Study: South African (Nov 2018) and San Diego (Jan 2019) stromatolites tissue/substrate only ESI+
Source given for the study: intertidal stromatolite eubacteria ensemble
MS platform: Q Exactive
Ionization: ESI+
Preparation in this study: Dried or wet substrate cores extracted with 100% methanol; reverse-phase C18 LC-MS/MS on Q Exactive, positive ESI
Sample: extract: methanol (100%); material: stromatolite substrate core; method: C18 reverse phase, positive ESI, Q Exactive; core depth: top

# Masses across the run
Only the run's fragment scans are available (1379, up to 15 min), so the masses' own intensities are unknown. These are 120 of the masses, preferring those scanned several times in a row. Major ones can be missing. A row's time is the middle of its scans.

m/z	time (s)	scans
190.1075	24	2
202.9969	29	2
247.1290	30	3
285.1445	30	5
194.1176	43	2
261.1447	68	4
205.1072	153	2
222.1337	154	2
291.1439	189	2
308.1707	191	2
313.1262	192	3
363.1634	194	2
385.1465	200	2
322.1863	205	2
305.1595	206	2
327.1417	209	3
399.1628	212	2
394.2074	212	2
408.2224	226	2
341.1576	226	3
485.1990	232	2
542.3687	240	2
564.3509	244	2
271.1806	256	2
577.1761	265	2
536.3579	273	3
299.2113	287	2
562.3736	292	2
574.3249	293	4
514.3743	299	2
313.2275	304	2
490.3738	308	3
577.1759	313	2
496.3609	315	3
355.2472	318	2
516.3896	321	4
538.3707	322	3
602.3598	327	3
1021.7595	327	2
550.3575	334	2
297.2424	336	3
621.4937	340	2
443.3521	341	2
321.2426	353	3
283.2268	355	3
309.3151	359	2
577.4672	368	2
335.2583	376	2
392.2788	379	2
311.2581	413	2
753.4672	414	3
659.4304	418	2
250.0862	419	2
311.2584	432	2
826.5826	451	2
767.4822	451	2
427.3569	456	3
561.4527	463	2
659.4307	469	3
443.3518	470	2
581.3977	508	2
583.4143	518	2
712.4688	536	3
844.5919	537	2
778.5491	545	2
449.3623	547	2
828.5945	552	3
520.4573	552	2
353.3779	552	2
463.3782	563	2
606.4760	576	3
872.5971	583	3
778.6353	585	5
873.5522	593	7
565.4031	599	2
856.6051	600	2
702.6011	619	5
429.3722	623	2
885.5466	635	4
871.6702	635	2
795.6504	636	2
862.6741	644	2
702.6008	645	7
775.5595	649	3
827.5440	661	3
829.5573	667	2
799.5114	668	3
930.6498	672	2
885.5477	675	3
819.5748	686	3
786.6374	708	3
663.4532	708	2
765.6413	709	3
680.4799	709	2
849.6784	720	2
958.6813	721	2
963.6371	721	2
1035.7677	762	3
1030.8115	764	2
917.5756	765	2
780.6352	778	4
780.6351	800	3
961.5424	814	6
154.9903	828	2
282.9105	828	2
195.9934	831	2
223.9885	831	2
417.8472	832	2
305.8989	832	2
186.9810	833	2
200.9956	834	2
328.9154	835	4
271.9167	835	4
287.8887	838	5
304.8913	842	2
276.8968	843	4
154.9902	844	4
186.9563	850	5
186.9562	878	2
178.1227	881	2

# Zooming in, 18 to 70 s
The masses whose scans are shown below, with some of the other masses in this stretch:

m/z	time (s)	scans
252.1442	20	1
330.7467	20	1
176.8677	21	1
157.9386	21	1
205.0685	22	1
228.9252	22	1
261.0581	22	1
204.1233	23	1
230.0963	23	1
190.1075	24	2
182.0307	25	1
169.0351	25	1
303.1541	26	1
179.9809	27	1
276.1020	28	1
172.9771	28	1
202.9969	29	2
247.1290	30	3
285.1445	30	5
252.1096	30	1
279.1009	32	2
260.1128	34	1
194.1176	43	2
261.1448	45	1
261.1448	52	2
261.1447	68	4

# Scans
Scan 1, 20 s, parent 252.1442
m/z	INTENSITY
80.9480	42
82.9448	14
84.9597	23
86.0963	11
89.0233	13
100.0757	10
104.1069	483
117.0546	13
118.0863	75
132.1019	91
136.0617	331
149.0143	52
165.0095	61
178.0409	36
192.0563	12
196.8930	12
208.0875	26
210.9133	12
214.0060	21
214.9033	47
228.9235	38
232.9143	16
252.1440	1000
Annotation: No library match. No confident formula. By mass alone: 136.0617 C5H6N5+, 132.1019 C6H14NO2+, 118.0863 C5H12NO2+, 104.1069 C5H14NO+. Often a marker: 136.0617 (protonated adenine), 104.1069 (choline); isomers are possible.

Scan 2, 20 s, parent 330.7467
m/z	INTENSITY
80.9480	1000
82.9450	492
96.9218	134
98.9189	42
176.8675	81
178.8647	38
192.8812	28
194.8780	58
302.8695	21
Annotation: Reads as inorganic or metal-containing ion.

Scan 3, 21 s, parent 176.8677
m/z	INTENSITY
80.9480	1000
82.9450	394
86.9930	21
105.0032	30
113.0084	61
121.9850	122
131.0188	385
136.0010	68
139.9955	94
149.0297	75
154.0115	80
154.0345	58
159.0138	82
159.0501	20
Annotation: Reads as inorganic or metal-containing ion. A better scan would help confirm this.

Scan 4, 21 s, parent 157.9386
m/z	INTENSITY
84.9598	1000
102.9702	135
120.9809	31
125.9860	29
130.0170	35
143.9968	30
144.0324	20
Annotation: Reads as inorganic or metal-containing ion.

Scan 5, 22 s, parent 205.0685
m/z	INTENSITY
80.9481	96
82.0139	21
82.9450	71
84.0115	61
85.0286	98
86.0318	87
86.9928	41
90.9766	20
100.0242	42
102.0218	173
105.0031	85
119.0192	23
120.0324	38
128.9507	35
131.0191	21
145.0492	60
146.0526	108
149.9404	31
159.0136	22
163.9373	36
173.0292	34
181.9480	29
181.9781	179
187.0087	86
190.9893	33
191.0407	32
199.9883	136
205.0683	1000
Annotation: Ion formula probably C6H14NaO6+. The call may need more than this one scan.

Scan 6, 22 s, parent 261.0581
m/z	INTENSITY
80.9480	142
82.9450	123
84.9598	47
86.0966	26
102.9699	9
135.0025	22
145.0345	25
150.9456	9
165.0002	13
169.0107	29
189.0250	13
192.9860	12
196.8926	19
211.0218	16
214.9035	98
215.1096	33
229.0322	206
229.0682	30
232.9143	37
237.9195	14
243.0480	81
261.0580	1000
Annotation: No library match. No confident formula. Losses from the precursor: H2O to 243.0480, CH4O to 229.0322.

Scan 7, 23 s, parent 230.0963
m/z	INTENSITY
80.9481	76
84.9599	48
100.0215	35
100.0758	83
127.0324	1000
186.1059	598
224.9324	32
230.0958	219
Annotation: [M+H]+ of Ergothioneine (C9H15N3O2S); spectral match. C(Cc1c[nH]c(=S)[nH]1)(C(=O)[O-])[N+](C)(C)C.
Peaks: 230.0958 = C9H16N3O2S+ (precursor) | 186.1059 = C8H16N3S+ (CO2 lost) | 127.0324 = C5H7N2S+ (C4H9NO2 lost) | 100.0215 = C4H6NS+ (C5H10N2O2 lost)

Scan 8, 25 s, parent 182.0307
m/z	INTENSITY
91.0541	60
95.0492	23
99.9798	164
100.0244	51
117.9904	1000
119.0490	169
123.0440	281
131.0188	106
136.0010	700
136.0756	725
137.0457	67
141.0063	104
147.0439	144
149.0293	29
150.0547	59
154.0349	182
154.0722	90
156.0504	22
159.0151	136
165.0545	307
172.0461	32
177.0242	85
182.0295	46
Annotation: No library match. No confident formula. Losses from the precursor: CO to 154.0349.

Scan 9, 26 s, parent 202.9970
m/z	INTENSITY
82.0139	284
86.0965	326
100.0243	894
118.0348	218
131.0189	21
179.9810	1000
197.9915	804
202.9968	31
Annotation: Probably not a sample metabolite as such: magnesium adduct ion, MgC4H7N2O4S+.

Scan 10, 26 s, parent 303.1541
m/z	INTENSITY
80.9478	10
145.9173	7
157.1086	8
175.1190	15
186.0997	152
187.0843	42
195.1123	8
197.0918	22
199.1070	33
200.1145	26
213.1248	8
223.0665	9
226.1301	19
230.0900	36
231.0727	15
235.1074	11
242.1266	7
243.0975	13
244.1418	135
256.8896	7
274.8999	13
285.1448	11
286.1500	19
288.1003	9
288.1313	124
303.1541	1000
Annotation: Tentatively COC1=C(NCC(C)O)CC(O)(CO)CC1=NCC(=O)O or a related isomer (C13H22N2O6, [M+H]+).
Peaks: 303.1541 = C13H23N2O6+ (precursor) | 288.1313 = C12H20N2O6+• | 285.1448 = C13H21N2O5+ (H2O lost) | 243.0975 = C10H15N2O5+ (C3H8O lost) | 235.1074 = C12H15N2O3+ | 230.0900 = C9H14N2O5+• | 226.1301 = C11H18N2O3+• | 199.1070 = C9H15N2O3+ (C4H8O3 lost) | 197.0918 = C9H13N2O3+ (C4H10O3 lost) | 195.1123 = C10H15N2O2+ (C3H8O4 lost)

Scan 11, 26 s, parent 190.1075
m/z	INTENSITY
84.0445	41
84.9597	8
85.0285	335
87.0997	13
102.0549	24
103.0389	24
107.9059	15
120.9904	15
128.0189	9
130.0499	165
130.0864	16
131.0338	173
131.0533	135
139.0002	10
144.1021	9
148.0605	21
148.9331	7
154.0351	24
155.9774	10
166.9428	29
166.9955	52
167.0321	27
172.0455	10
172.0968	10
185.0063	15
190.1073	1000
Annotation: Ion formula C8H16NO4+; adduct and structure open.
Peaks: 190.1073 = C8H16NO4+ (precursor) | 148.0605 = C5H10NO4+ (C3H6 lost) | 131.0338 = C5H7O4+ (C3H9N lost) | 130.0864 = C6H12NO2+ (C2H4O2 lost) | 130.0499 = C5H8NO3+ (C3H8O lost) | 103.0389 = C4H7O3+ (C4H9NO lost) | 102.0549 = C4H8NO2+ (C4H8O2 lost) | 85.0285 = C4H5O2+ (C4H11NO2 lost) | 84.0445 = C4H6NO+ (C4H10O3 lost)

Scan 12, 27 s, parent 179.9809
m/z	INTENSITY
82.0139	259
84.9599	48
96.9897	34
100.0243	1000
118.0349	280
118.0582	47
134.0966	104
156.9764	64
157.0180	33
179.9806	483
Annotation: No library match. No confident formula. Losses from the precursor: SO3 to 100.0243.

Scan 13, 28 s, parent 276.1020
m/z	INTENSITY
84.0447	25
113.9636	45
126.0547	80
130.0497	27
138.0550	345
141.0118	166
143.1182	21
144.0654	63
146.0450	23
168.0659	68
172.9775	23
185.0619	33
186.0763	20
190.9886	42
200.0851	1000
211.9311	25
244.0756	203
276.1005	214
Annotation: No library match. No confident formula. Losses from the precursor: CH4O to 244.0756. By mass alone: 168.0659 C8H10NO3+, 144.0654 C6H10NO3+, 138.0550 C7H8NO2+.

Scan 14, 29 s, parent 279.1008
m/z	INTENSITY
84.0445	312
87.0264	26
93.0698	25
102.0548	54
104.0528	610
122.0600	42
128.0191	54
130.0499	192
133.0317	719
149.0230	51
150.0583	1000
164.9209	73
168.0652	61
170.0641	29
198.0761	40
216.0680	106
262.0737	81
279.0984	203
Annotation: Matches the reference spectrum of gamma-Glutamylmethionine. Formula C10H18N2O5S, ion [M+H]+, structure C(CC(NC(=O)CCC(N)C(=O)O)C(=O)O)SC.
Peaks: 279.0984 = C10H19N2O5S+ (precursor) | 262.0737 = C10H16NO5S+ (NH3 lost) | 216.0680 = C9H14NO3S+ (CH5NO2 lost) | 170.0641 = C8H12NOS+ (C2H7NO4 lost) | 168.0652 = C8H10NO3+ | 150.0583 = C5H12NO2S+ from *NC(CCSC)C(=O)O | 133.0317 = C5H9O2S+ from *C(CCSC)C(=O)O | 130.0499 = C5H8NO3+ from *C(=O)CCC(N)C(=O)O | 122.0600 = C7H8NO+ | 104.0528 = C4H10NS+ (C6H9NO5 lost) | 102.0548 = C4H8NO2+ from *CCC(N)C(=O)O | 87.0264 = C4H7S+ (C6H12N2O5 lost) | 84.0445 = C4H6NO+ (C6H13NO4S lost)

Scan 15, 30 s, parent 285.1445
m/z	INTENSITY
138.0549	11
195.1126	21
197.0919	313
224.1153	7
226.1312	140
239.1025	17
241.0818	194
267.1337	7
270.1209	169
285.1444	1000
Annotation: Appears at about the same time as scan 10, and the two masses fit one molecule, C13H22N2O6, as [M+H]+ there and [M+H-H2O]+ here. Going by this scan only: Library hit: Palythene; C13H20N2O5; [M+H]+; CC=CNC1=C(OC)C(=NCC(=O)O)CC(O)(CO)C1. Ambiguous: CCC=NC1=C(OC)C(=NCC(=O)O)CC(O)(CO)C1 fits too.
Peaks: 285.1444 = C13H21N2O5+ (precursor) | 270.1209 = C12H18N2O5+• | 267.1337 = C13H19N2O4+ (H2O lost) | 241.0818 = C10H13N2O5+ (C3H8 lost) | 239.1025 = C11H15N2O4+ (C2H6O lost) | 226.1312 = C11H18N2O3+• | 197.0919 = C9H13N2O3+ (C4H8O2 lost) | 195.1126 = C10H15N2O2+ (C3H6O3 lost) | 138.0549 = C7H8NO2+ (C6H13NO3 lost)

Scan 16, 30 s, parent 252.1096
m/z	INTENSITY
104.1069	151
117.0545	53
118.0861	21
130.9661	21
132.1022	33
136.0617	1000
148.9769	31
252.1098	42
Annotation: Tentatively Deoxyadenosine, Nc1ncnc2c1ncn2C1CC(O)C(CO)O1 (C10H13N5O3, [M+H]+).
Peaks: 252.1098 = C10H14N5O3+ (precursor) | 136.0617 = C5H6N5+ (C5H8O3 lost) | 117.0545 = C5H9O3+ (C5H5N5 lost)
Candidates for C10H13N5O3 [M+H]+, with the chance of each: 55% Deoxyadenosine, Nc1ncnc2c1ncn2C1CC(O)C(CO)O1 | 5% 5'-deoxyadenosine, CC1OC(n2cnc3c(N)ncnc32)C(O)C1O | 40% other

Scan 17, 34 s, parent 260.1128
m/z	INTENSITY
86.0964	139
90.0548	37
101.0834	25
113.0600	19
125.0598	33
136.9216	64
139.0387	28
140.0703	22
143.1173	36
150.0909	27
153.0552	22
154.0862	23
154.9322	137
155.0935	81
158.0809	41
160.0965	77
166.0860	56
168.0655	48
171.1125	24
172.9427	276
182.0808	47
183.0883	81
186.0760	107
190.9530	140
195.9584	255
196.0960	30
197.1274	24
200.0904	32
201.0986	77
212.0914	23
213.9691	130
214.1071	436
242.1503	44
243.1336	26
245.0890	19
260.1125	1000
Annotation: Ion C11H18NO6+, likely [M+H]+ of C11H17NO6; structure open.
Peaks: 260.1125 = C11H18NO6+ (precursor) | 214.1071 = C10H16NO4+ (CH2O2 lost) | 212.0914 = C10H14NO4+ (CH4O2 lost) | 196.0960 = C10H14NO3+ (CH2O2 + H2O lost) | 186.0760 = C8H12NO4+ (C3H6O2 lost) | 183.0883 = C9H13NO3+• | 182.0808 = C9H12NO3+ (C2H6O3 lost) | 168.0655 = C8H10NO3+ (C3H8O3 lost) | 166.0860 = C9H12NO2+ (C2H6O4 lost) | 160.0965 = C7H14NO3+ (C4H4O3 lost) | 158.0809 = C7H12NO3+ (C4H6O3 lost) | 154.0862 = C8H12NO2+ (C3H6O4 lost) | 153.0552 = C8H9O3+ (C3H9NO3 lost) | 150.0909 = C9H12NO+ (C2H6O5 lost) | 140.0703 = C7H10NO2+ (C4H8O4 lost) | 139.0387 = C7H7O3+ (C4H11NO3 lost) | 125.0598 = C7H9O2+ (C4H9NO4 lost) | 113.0600 = C6H9O2+ (C5H9NO4 lost) | 90.0548 = C3H8NO2+ (C8H10O4 lost) | 86.0964 = C5H12N+ (C6H6O6 lost)
Candidates for C11H17NO6 [M+H]+, with the chance of each: 12% COC1=C(NC(C)C(=O)O)CC(O)(CO)CC1=O | 3% COC1=C(N(C)CC(=O)O)CC(O)(CO)CC1=O (in silico) | 85% other

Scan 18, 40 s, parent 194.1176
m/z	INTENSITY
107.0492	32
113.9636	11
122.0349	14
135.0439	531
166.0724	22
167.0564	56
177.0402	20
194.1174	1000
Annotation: Ion formula C11H16NO2+; adduct and structure open.
Peaks: 194.1174 = C11H16NO2+ (precursor) | 135.0439 = C8H7O2+ (C3H9N lost) | 107.0492 = C7H7O+ (C4H9NO lost)

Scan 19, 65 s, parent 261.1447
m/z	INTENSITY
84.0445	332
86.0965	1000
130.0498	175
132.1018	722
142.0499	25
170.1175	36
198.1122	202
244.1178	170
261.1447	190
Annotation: [M+H]+ of gamma-Glutamylleucine (C11H20N2O5); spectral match. C(C)(C)CC(NC(=O)CCC(N)C(=O)O)C(=O)O No standard was run, so an isomer is possible.
Peaks: 261.1447 = C11H21N2O5+ (precursor) | 244.1178 = C11H18NO5+ (NH3 lost) | 198.1122 = C10H16NO3+ (CH5NO2 lost) | 170.1175 = C9H16NO2+ (C2H5NO3 lost) | 142.0499 = C6H8NO3+ (C5H13NO2 lost) | 132.1018 = C6H14NO2+ (C5H7NO3 lost) | 130.0498 = C5H8NO3+ (C6H13NO2 lost) | 86.0965 = C5H12N+ (C6H9NO5 lost) | 84.0445 = C4H6NO+ (C7H15NO4 lost)

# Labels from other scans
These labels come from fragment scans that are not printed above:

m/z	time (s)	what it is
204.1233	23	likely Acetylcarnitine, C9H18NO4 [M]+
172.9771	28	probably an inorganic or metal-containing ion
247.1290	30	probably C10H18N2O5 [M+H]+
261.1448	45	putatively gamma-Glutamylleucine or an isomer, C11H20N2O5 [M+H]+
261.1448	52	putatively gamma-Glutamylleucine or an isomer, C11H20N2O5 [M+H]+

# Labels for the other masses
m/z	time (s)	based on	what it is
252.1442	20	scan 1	unknown
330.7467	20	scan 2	probably an inorganic or metal-containing ion
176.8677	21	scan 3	probably an inorganic or metal-containing ion
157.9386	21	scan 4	probably an inorganic or metal-containing ion
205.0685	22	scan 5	tentatively C6H14NaO6+
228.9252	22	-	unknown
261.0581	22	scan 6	unknown
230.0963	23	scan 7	putatively Ergothioneine, C9H15N3O2S [M+H]+
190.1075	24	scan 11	C8H16NO4+
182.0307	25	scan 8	unknown
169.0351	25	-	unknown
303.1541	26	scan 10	tentatively COC1=C(NCC(C)O)CC(O)(CO)CC1=NCC(=O)O or an isomer, C13H22N2O6 [M+H]+
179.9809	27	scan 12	unknown
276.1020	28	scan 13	unknown
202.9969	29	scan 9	probably a magnesium adduct ion
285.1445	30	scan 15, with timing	putatively Palythene or an isomer, C13H20N2O5 [M+H]+, though it may just be [M+H-H2O]+ of the molecule that gives 303.1541 (tentatively COC1=C(NCC(C)O)CC(O)(CO)CC1=NCC(=O)O or an isomer)
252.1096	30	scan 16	tentatively Deoxyadenosine, C10H13N5O3 [M+H]+
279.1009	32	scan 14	putatively gamma-Glutamylmethionine, C10H18N2O5S [M+H]+
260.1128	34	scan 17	probably C11H17NO6 [M+H]+
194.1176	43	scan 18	C11H16NO2+
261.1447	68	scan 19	putatively gamma-Glutamylleucine or an isomer, C11H20N2O5 [M+H]+